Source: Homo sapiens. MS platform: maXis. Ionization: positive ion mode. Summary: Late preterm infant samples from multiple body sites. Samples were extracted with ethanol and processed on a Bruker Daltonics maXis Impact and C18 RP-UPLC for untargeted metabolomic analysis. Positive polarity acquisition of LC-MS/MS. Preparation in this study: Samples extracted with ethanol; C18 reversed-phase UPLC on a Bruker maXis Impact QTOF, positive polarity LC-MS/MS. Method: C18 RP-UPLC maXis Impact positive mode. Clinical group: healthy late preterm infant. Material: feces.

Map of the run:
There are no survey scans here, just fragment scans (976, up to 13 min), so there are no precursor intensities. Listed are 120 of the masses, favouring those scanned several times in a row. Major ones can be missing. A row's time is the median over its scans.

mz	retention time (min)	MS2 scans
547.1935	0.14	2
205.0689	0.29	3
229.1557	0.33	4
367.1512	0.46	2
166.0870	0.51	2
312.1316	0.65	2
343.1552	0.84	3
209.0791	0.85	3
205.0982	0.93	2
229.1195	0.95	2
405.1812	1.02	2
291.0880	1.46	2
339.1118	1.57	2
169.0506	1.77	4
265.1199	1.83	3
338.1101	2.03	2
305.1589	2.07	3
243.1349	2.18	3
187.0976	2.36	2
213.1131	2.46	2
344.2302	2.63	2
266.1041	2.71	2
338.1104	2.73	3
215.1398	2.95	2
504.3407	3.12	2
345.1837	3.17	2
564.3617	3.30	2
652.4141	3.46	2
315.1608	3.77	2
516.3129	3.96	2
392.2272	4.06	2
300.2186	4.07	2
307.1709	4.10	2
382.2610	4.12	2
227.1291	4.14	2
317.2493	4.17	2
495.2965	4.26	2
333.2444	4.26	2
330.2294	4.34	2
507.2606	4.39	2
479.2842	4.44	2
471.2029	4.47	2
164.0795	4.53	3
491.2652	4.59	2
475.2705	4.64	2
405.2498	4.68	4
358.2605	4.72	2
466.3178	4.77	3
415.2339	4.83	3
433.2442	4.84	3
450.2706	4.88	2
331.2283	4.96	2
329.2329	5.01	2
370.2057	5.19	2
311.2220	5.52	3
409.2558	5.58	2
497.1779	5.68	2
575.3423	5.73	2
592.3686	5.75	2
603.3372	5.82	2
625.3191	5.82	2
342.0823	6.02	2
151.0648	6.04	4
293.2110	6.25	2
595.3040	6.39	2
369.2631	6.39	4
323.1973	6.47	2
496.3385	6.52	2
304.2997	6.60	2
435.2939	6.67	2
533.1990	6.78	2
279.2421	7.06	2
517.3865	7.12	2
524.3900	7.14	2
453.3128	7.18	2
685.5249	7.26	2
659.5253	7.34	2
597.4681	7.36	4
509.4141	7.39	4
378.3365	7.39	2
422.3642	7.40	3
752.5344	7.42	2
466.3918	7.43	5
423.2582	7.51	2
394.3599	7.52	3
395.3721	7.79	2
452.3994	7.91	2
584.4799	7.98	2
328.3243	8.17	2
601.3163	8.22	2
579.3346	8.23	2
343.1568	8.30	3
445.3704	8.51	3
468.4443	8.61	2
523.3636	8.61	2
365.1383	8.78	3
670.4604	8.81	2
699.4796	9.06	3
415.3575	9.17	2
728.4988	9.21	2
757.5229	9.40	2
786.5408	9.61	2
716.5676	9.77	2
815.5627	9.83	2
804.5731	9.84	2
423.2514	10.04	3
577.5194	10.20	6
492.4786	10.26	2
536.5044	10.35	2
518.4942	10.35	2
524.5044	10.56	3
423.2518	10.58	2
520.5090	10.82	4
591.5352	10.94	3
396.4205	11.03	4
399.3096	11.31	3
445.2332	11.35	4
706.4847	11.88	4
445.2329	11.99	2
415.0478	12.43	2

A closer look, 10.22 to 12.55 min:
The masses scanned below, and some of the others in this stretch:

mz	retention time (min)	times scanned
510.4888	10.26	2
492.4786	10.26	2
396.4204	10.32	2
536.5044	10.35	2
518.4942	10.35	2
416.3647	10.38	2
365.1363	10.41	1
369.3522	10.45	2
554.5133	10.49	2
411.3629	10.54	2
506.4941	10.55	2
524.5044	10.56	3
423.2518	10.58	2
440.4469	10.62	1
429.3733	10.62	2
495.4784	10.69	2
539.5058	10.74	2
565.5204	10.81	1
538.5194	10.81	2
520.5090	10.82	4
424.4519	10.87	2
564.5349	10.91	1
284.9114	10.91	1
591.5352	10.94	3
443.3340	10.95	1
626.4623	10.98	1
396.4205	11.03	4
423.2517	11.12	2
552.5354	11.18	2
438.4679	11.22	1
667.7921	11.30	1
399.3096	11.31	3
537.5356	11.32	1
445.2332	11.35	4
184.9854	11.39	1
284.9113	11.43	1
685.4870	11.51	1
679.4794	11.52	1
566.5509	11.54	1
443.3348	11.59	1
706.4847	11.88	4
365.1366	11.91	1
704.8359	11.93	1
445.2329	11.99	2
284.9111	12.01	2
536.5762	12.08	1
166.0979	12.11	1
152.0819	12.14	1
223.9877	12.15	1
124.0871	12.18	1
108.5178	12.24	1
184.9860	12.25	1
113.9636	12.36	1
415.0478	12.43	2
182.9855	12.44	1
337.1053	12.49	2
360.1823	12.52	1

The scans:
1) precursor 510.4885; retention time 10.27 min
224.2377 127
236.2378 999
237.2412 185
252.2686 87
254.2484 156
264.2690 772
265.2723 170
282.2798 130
ceramide; Cer 32:1;O2; C32H63NO3; [M+H]+. Sum composition; the individual chains are not resolved.
Peak assignments:
224.2377 C15H30N+
236.2378 C16H30N+
252.2686 C17H34N+
254.2484 C16H32NO+
264.2690 C18H34N+
282.2798 C18H36NO+

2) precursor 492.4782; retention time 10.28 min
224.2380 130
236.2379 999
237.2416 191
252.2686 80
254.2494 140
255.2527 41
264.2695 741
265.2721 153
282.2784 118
Comes out with scan 1, and together they fit one molecule, C32H63NO3, as [M+H]+ there and [M+H-H2O]+ here. [M+H-H2O]+ of Cer 32:1;O2, C32H63NO3 (rule-based lipid annotation).
Peak assignments:
224.2380 C15H30N+
236.2379 C16H30N+
252.2686 C17H34N+
254.2494 C16H32NO+
264.2695 C18H34N+
282.2784 C18H36NO+

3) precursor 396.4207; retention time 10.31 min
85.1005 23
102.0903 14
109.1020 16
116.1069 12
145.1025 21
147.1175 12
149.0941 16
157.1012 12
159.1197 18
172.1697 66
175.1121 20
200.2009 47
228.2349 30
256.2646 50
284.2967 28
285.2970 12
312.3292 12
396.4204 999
Ion C26H54NO+, likely [M+H]+ of C26H53NO; structure open.
Structure candidates for C26H53NO [M+H]+, most likely first:
N-hexadecyldecanamide, CCCCCCCCCCCCCCCCNC(=O)CCCCCCCCC 0.09
N-tetradecyldodecanamide, CCCCCCCCCCCCCCNC(=O)CCCCCCCCCCC 0.07
N-dodecyltetradecanamide, CCCCCCCCCCCCCC(=O)NCCCCCCCCCCCC 0.04
N-decylhexadecanamide, CCCCCCCCCCCCCCCC(=O)NCCCCCCCCCC 0.04
not listed 0.76
Peak assignments:
85.1005 C6H13+
102.0903 C5H12NO+
109.1020 C8H13+
116.1069 C6H14NO+
172.1697 C10H22NO+
200.2009 C12H26NO+
228.2349 C14H30NO+
256.2646 C16H34NO+
284.2967 C18H38NO+
312.3292 C20H42NO+ (loss of C6H12)
396.4204 C26H54NO+ precursor

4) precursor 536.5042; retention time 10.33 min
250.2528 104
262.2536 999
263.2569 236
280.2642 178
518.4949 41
Ion C34H66NO3+, likely [M+H]+ of C34H65NO3; structure open.
Peak assignments:
250.2528 C17H32N+
262.2536 C18H32N+
280.2642 C18H34NO+
518.4949 C34H64NO2+ (loss of H2O)

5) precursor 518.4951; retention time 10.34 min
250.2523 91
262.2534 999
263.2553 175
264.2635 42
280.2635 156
Comes out with scan 4, and the two masses fit one molecule, C34H65NO3, as [M+H]+ there and [M+H-H2O]+ here. That would make the ion C34H64NO2+.
Peak assignments:
250.2523 C17H32N+
262.2534 C18H32N+
280.2635 C18H34NO+

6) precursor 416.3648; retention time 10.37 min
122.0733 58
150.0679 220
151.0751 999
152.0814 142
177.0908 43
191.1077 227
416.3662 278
Formula candidates: C26H46N3O+ 0.43.

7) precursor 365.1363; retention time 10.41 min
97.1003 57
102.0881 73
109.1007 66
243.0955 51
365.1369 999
Tentative composition C20H22NaO5+. A better scan would help confirm this.

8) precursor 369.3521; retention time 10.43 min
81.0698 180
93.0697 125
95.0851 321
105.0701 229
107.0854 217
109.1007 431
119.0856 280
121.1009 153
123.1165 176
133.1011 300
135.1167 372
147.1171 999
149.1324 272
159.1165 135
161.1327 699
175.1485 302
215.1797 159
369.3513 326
Ion formula C27H45+; adduct and structure open.
Peak assignments:
81.0698 C6H9+
93.0697 C7H9+
95.0851 C7H11+
105.0701 C8H9+
107.0854 C8H11+
109.1007 C8H13+
119.0856 C9H11+
121.1009 C9H13+
123.1165 C9H15+
133.1011 C10H13+
135.1167 C10H15+
147.1171 C11H15+
149.1324 C11H17+
159.1165 C12H15+
161.1327 C12H17+
175.1485 C13H19+
215.1797 C16H23+
369.3513 C27H45+ precursor

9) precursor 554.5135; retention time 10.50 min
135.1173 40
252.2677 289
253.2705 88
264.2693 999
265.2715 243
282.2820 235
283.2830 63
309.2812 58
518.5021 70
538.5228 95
Ion C34H68NO4+, likely [M+H]+ of C34H67NO4; structure open.
Peak assignments:
135.1173 C10H15+
252.2677 C17H34N+
264.2693 C18H34N+
282.2820 C18H36NO+
309.2812 C20H37O2+

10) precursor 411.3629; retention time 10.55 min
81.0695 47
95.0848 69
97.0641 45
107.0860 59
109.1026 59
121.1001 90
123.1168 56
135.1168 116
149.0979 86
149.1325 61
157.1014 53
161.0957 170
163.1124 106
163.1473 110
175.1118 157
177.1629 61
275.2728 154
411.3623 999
Ion formula C29H47O+; adduct and structure open.
Structure candidates for C29H46O [M+H]+, most likely first:
Stigmasta-4,6-dien-3-one, CCC(CCC(C)C1CCC2C3C=CC4=CC(=O)CCC4(C)C3CCC12C)C(C)C 0.36
Stigmasta-3,5-dien-7-one, CCC(CCC(C)C1CCC2C3C(=O)C=C4C=CCCC4(C)C3CCC12C)C(C)C 0.06
not listed 0.58
Peak assignments:
81.0695 C6H9+
95.0848 C7H11+
97.0641 C6H9O+
107.0860 C8H11+
109.1026 C8H13+
121.1001 C9H13+
123.1168 C9H15+
135.1168 C10H15+
149.0979 C10H13O+
149.1325 C11H17+
157.1014 C12H13+
161.0957 C11H13O+
163.1124 C11H15O+
163.1473 C12H19+
175.1118 C12H15O+
177.1629 C13H21+
275.2728 C20H35+
411.3623 C29H47O+ precursor

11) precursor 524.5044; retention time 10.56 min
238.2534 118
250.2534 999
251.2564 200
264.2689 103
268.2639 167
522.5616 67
Ion C33H66NO3+, likely [M+H]+ of C33H65NO3; structure open. Likely class: Sphingolipids.
Peak assignments:
238.2534 C16H32N+
250.2534 C17H32N+
264.2689 C18H34N+
268.2639 C17H34NO+

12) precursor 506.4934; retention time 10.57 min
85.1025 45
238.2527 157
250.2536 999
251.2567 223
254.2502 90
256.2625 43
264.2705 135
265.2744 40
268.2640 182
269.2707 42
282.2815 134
Comes out with scan 11, and together they fit one molecule, C33H65NO3, as [M+H]+ there and [M+H-H2O]+ here. That would make the ion C33H64NO2+.
Peak assignments:
85.1025 C6H13+
238.2527 C16H32N+
250.2536 C17H32N+
254.2502 C16H32NO+
256.2625 C16H34NO+
264.2705 C18H34N+
268.2640 C17H34NO+
282.2815 C18H36NO+

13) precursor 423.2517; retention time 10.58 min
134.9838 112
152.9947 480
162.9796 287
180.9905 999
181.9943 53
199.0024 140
Tentatively dibutyl 2-dibutoxyphosphorylbutanedioate, CCCCOC(=O)CC(C(=O)OCCCC)P(=O)(OCCCC)OCCCC (C20H39O7P, [M+H]+).
Structure candidates for C20H39O7P [M+H]+, most likely first:
dibutyl 2-dibutoxyphosphorylbutanedioate, CCCCOC(=O)CC(C(=O)OCCCC)P(=O)(OCCCC)OCCCC 0.64
not listed 0.36
Peak assignments:
134.9838 C3H4O4P+
152.9947 C3H6O5P+
162.9796 C4H4O5P+
180.9905 C4H6O6P+

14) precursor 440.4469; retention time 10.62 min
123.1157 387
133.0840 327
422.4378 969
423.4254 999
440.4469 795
Ion formula C28H58NO2+; adduct and structure open.
Structure candidates, most likely first:
tetracosyl 2-methylprop-2-enoate, C=C(C)C(=O)OCCCCCCCCCCCCCCCCCCCCCCCC as [M+NH4]+ 0.12
2,4,6,8-tetramethyltetracos-2-enoic acid, CCCCCCCCCCCCCCCCC(C)CC(C)CC(C)C=C(C)C(=O)O as [M+NH4]+ 0.05
NAE 26:0, CCCCCCCCCCCCCCCCCCCCCCCCCC(=O)NCCO as [M+H]+ 0.05
N-hexacosyl-2-hydroxyacetamide, CCCCCCCCCCCCCCCCCCCCCCCCCCNC(=O)CO as [M+H]+ 0.04
N-docosyl-6-hydroxyhexanamide, CCCCCCCCCCCCCCCCCCCCCCNC(=O)CCCCCO as [M+H]+ 0.04
not listed 0.70
Peak assignments:
123.1157 C9H15+
422.4378 C28H56NO+ (loss of H2O)
440.4469 C28H58NO2+ precursor

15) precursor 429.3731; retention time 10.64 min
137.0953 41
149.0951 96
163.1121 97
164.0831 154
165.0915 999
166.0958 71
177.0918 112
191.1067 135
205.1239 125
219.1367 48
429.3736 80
Ion C29H49O2+, likely [M+H]+ of C29H48O2; structure open.
Peak assignments:
137.0953 C9H13O+
149.0951 C10H13O+
163.1121 C11H15O+
165.0915 C10H13O2+
177.0918 C11H13O2+
191.1067 C12H15O2+
205.1239 C13H17O2+
219.1367 C14H19O2+
429.3736 C29H49O2+ precursor

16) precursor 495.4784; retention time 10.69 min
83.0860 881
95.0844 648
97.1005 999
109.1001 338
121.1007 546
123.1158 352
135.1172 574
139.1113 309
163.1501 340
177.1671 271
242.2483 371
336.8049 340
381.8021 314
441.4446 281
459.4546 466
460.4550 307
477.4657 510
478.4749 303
A weak lead: FA 32:1;O, C32H62O3, [M+H]+.
Peak assignments:
83.0860 C6H11+
95.0844 C7H11+
97.1005 C7H13+
109.1001 C8H13+
121.1007 C9H13+
123.1158 C9H15+
135.1172 C10H15+
139.1113 C9H15O+
163.1501 C12H19+
441.4446 C32H57+ (loss of 3 H2O)
459.4546 C32H59O+ (loss of 2 H2O)
477.4657 C32H61O2+ (loss of H2O)

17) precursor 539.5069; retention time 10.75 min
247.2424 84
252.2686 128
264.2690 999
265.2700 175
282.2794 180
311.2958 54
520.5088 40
Tentative composition C34H67O4+. A better scan would help confirm this. Some main peaks are unassigned, so the spectrum may be mixed.

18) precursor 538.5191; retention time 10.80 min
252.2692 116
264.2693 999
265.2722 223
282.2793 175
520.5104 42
[M+H]+ of Cer 18:1;O2/16:0, C34H67NO3 (rule-based lipid annotation).
Peak assignments:
252.2692 C17H34N+
264.2693 C18H34N+
282.2793 C18H36NO+
520.5104 C34H66NO2+ (loss of H2O)

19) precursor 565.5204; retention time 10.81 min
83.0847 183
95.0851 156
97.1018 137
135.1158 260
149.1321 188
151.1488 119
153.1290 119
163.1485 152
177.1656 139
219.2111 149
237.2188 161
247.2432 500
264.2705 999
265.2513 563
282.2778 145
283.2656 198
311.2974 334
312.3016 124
Ion formula C36H69O4+; adduct and structure open. A better scan would help confirm this.
Peak assignments:
83.0847 C6H11+
95.0851 C7H11+
97.1018 C7H13+
135.1158 C10H15+
149.1321 C11H17+
151.1488 C11H19+
153.1290 C10H17O+
163.1485 C12H19+
177.1656 C13H21+
219.2111 C16H27+
247.2432 C18H31+
265.2513 C18H33O+
283.2656 C18H35O2+
311.2974 C20H39O2+

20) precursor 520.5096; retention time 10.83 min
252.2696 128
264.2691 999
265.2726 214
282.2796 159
Comes out with scan 18, and together they fit one molecule, C34H67NO3, as [M+H]+ there and [M+H-H2O]+ here. Fragments are those of a ceramide. Mass fits Cer 18:1;O2/16:0, C34H67NO3, as [M+H-H2O]+.
Peak assignments:
252.2696 C17H34N+
264.2691 C18H34N+
282.2796 C18H36NO+

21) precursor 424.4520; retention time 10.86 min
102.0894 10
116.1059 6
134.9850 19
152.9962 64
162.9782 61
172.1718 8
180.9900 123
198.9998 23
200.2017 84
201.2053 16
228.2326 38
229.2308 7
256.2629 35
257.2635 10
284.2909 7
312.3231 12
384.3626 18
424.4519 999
Ion formula C28H58NO+; adduct and structure open. A better scan would help confirm this.

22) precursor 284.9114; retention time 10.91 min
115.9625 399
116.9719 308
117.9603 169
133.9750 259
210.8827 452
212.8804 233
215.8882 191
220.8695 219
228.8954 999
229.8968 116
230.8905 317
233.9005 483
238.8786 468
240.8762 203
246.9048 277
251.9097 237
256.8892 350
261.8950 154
Likely inorganic or metal-containing ion.

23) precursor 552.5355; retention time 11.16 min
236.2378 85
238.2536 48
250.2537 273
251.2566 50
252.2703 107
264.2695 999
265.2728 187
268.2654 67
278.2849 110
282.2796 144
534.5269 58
ceramide; Cer 18:1;O2/17:0; C35H69NO3; [M+H]+.
Peak assignments:
236.2378 C16H30N+
238.2536 C16H32N+
250.2537 C17H32N+
252.2703 C17H34N+
264.2695 C18H34N+
268.2654 C17H34NO+
278.2849 C19H36N+
282.2796 C18H36NO+
534.5269 C35H68NO2+ (loss of H2O)

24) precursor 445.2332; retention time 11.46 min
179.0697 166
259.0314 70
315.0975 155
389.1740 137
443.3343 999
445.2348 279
Tentative composition C20H39NaO7P+.

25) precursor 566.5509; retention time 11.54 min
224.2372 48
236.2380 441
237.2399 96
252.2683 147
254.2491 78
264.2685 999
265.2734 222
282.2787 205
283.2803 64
ceramide; Cer 36:1;O2; C36H71NO3; [M+H]+. Sum composition; the individual chains are not resolved.
Peak assignments:
224.2372 C15H30N+
236.2380 C16H30N+
252.2683 C17H34N+
254.2491 C16H32NO+
264.2685 C18H34N+
282.2787 C18H36NO+

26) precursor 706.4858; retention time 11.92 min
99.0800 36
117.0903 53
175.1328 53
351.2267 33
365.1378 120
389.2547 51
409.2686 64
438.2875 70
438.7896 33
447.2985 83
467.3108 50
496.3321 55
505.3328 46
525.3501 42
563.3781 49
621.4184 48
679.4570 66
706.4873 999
Formula candidates: C40H69NO7P+ 0.21.

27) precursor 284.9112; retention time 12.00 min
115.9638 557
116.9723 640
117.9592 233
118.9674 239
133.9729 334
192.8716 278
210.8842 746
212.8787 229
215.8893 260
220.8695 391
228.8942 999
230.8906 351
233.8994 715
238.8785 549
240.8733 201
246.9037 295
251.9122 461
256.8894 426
Likely inorganic or metal-containing ion.

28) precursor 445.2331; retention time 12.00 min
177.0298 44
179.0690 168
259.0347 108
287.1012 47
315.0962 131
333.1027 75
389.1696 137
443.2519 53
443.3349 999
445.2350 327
Tentative composition C20H39NaO7P+.

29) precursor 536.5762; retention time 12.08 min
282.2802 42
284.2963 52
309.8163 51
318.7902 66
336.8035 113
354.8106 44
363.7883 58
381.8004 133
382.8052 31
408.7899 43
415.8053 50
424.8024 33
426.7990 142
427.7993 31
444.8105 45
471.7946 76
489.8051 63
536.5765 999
Likely inorganic or metal-containing ion.

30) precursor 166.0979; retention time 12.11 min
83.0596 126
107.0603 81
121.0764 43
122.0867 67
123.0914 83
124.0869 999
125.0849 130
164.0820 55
Ion C8H12N3O+, likely [M+H]+ of C8H11N3O; structure open.
Structure candidates for C8H11N3O [M+H]+, most likely first:
N-(4,6-dimethylpyrimidin-2-yl)acetamide, CC(=O)Nc1nc(C)cc(C)n1 0.05
N-(2,5-dimethylpyrimidin-4-yl)acetamide, CC(=O)Nc1nc(C)ncc1C (in silico) 0.05
not listed 0.90
Peak assignments:
83.0596 C4H7N2+ (loss of C4H5NO)
107.0603 C6H7N2+ (loss of C2H5NO)
121.0764 C7H9N2+ (loss of CH3NO)
123.0914 C7H11N2+ (loss of HNCO)
124.0869 C6H10N3+ (loss of C2H2O)

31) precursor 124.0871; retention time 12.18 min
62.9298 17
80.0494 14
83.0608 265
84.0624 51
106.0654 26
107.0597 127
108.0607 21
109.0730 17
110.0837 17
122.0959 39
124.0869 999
Ion formula C6H10N3+; adduct and structure open.
Peak assignments:
80.0494 C5H6N+ (loss of CH4N2)
83.0608 C4H7N2+ (loss of C2H3N)
107.0597 C6H7N2+ (loss of NH3)
124.0869 C6H10N3+ precursor

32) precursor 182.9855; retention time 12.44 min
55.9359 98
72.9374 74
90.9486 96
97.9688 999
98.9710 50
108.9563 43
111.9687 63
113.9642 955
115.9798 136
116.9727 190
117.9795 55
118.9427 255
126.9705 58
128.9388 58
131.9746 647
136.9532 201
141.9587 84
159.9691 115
Likely inorganic or metal-containing ion.

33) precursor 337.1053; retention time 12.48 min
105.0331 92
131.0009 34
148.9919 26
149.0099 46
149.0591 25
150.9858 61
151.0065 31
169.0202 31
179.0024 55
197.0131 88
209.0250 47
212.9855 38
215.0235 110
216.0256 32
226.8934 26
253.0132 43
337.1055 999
Tentative composition C18H18NaO5+. A better scan would help confirm this.

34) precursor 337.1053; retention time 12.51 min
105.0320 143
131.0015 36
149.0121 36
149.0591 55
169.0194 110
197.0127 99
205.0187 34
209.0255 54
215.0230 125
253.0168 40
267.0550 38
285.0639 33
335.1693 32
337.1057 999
Tentative composition C18H18NaO5+. A better scan would help confirm this.

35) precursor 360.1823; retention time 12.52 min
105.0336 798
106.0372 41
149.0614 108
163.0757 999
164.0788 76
Tentatively Di(propylene glycol) dibenzoate, CC(COCC(C)OC(=O)c1ccccc1)OC(=O)c1ccccc1 (C20H22O5, [M+NH4]+). Likely class: Benzene and substituted derivatives.
Structure candidates for C20H22O5 [M+NH4]+, most likely first:
Di(propylene glycol) dibenzoate, CC(COCC(C)OC(=O)c1ccccc1)OC(=O)c1ccccc1 0.63
2-(2-benzoyloxypropoxy)propyl benzoate, CC(COC(=O)c1ccccc1)OCC(C)OC(=O)c1ccccc1 0.14
2-(1-benzoyloxypropan-2-yloxy)propyl benzoate, CC(COC(=O)c1ccccc1)OC(C)COC(=O)c1ccccc1 0.06
3-(3-benzoyloxypropoxy)propyl benzoate, O=C(OCCCOCCCOC(=O)c1ccccc1)c1ccccc1 0.04
not listed 0.13
Peak assignments:
105.0336 C7H5O+
149.0614 C9H9O2+
163.0757 C10H11O2+

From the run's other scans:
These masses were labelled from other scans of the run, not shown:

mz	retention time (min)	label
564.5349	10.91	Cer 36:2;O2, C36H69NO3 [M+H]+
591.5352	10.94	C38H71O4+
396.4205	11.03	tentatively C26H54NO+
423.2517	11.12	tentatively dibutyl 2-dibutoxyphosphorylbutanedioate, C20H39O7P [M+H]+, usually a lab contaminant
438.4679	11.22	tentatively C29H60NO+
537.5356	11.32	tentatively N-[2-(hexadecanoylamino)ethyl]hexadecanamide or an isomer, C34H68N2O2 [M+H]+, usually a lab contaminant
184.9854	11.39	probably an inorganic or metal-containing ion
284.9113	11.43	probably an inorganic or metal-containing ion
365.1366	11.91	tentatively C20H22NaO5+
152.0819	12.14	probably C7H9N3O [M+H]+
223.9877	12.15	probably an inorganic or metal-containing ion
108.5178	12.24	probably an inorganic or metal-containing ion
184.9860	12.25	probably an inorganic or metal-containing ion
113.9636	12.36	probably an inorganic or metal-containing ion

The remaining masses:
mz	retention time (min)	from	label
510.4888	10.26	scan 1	Cer 32:1;O2, C32H63NO3 [M+H]+
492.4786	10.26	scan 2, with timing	probably [M+H-H2O]+ of the molecule that gives 510.4888 (Cer 32:1;O2)
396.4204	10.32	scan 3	probably C26H53NO [M+H]+
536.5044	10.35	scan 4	probably C34H65NO3 [M+H]+
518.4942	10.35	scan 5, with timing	probably [M+H-H2O]+ of the molecule that gives 536.5044 (C34H65NO3)
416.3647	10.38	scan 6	unassigned
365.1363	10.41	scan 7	tentatively C20H22NaO5+
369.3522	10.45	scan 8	C27H45+
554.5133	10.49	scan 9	probably C34H67NO4 [M+H]+
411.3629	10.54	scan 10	C29H47O+
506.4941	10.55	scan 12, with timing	probably [M+H-H2O]+ of the molecule that gives 524.5044 (C33H65NO3)
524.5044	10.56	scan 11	probably C33H65NO3 [M+H]+
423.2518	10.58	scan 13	tentatively dibutyl 2-dibutoxyphosphorylbutanedioate, C20H39O7P [M+H]+, usually a lab contaminant
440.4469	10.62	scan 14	C28H58NO2+
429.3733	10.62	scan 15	probably C29H48O2 [M+H]+
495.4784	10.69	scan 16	tentatively FA 32:1;O, C32H62O3 [M+H]+
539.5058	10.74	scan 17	tentatively C34H67O4+ (the spectrum may be mixed)
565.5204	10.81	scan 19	probably C36H69O4+
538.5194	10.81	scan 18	Cer 18:1;O2/16:0, C34H67NO3 [M+H]+
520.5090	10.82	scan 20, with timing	probably [M+H-H2O]+ of the molecule that gives 538.5194 (Cer 18:1;O2/16:0)
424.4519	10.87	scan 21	probably C28H58NO+
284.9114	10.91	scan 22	probably an inorganic or metal-containing ion
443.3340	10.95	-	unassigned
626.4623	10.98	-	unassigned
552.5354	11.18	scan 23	Cer 18:1;O2/17:0, C35H69NO3 [M+H]+
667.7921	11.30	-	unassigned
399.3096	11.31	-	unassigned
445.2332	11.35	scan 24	tentatively C20H39NaO7P+
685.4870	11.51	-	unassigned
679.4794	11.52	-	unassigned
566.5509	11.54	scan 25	Cer 36:1;O2, C36H71NO3 [M+H]+
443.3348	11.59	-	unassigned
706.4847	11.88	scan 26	unassigned
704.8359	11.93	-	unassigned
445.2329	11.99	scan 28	tentatively C20H39NaO7P+
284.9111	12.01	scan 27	probably an inorganic or metal-containing ion
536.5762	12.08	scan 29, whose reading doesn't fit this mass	unassigned
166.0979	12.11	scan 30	probably C8H11N3O [M+H]+
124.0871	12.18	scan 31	C6H10N3+
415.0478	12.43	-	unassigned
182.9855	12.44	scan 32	probably an inorganic or metal-containing ion
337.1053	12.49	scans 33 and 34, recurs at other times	tentatively C18H18NaO5+ (perhaps background, or a peak's tail)
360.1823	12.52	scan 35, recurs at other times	tentatively Di(propylene glycol) dibenzoate, C20H22O5 [M+NH4]+, usually a lab contaminant (perhaps background, or a peak's tail)

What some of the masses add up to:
- At 10.26 min, 2 masses probably come from one molecule, Cer 32:1;O2 (C32H63NO3): 510.4888 [M+H]+ and 492.4786 [M+H-H2O]+.
- At 10.35 min, 2 masses probably come from one molecule, C34H65NO3: 536.5044 [M+H]+ and 518.4942 [M+H-H2O]+.
- At 10.56 min, 2 masses probably come from one molecule, C33H65NO3: 524.5044 [M+H]+ and 506.4941 [M+H-H2O]+.
- At 10.81 min, 2 masses probably come from one molecule, Cer 18:1;O2/16:0 (C34H67NO3): 538.5194 [M+H]+ and 520.5090 [M+H-H2O]+.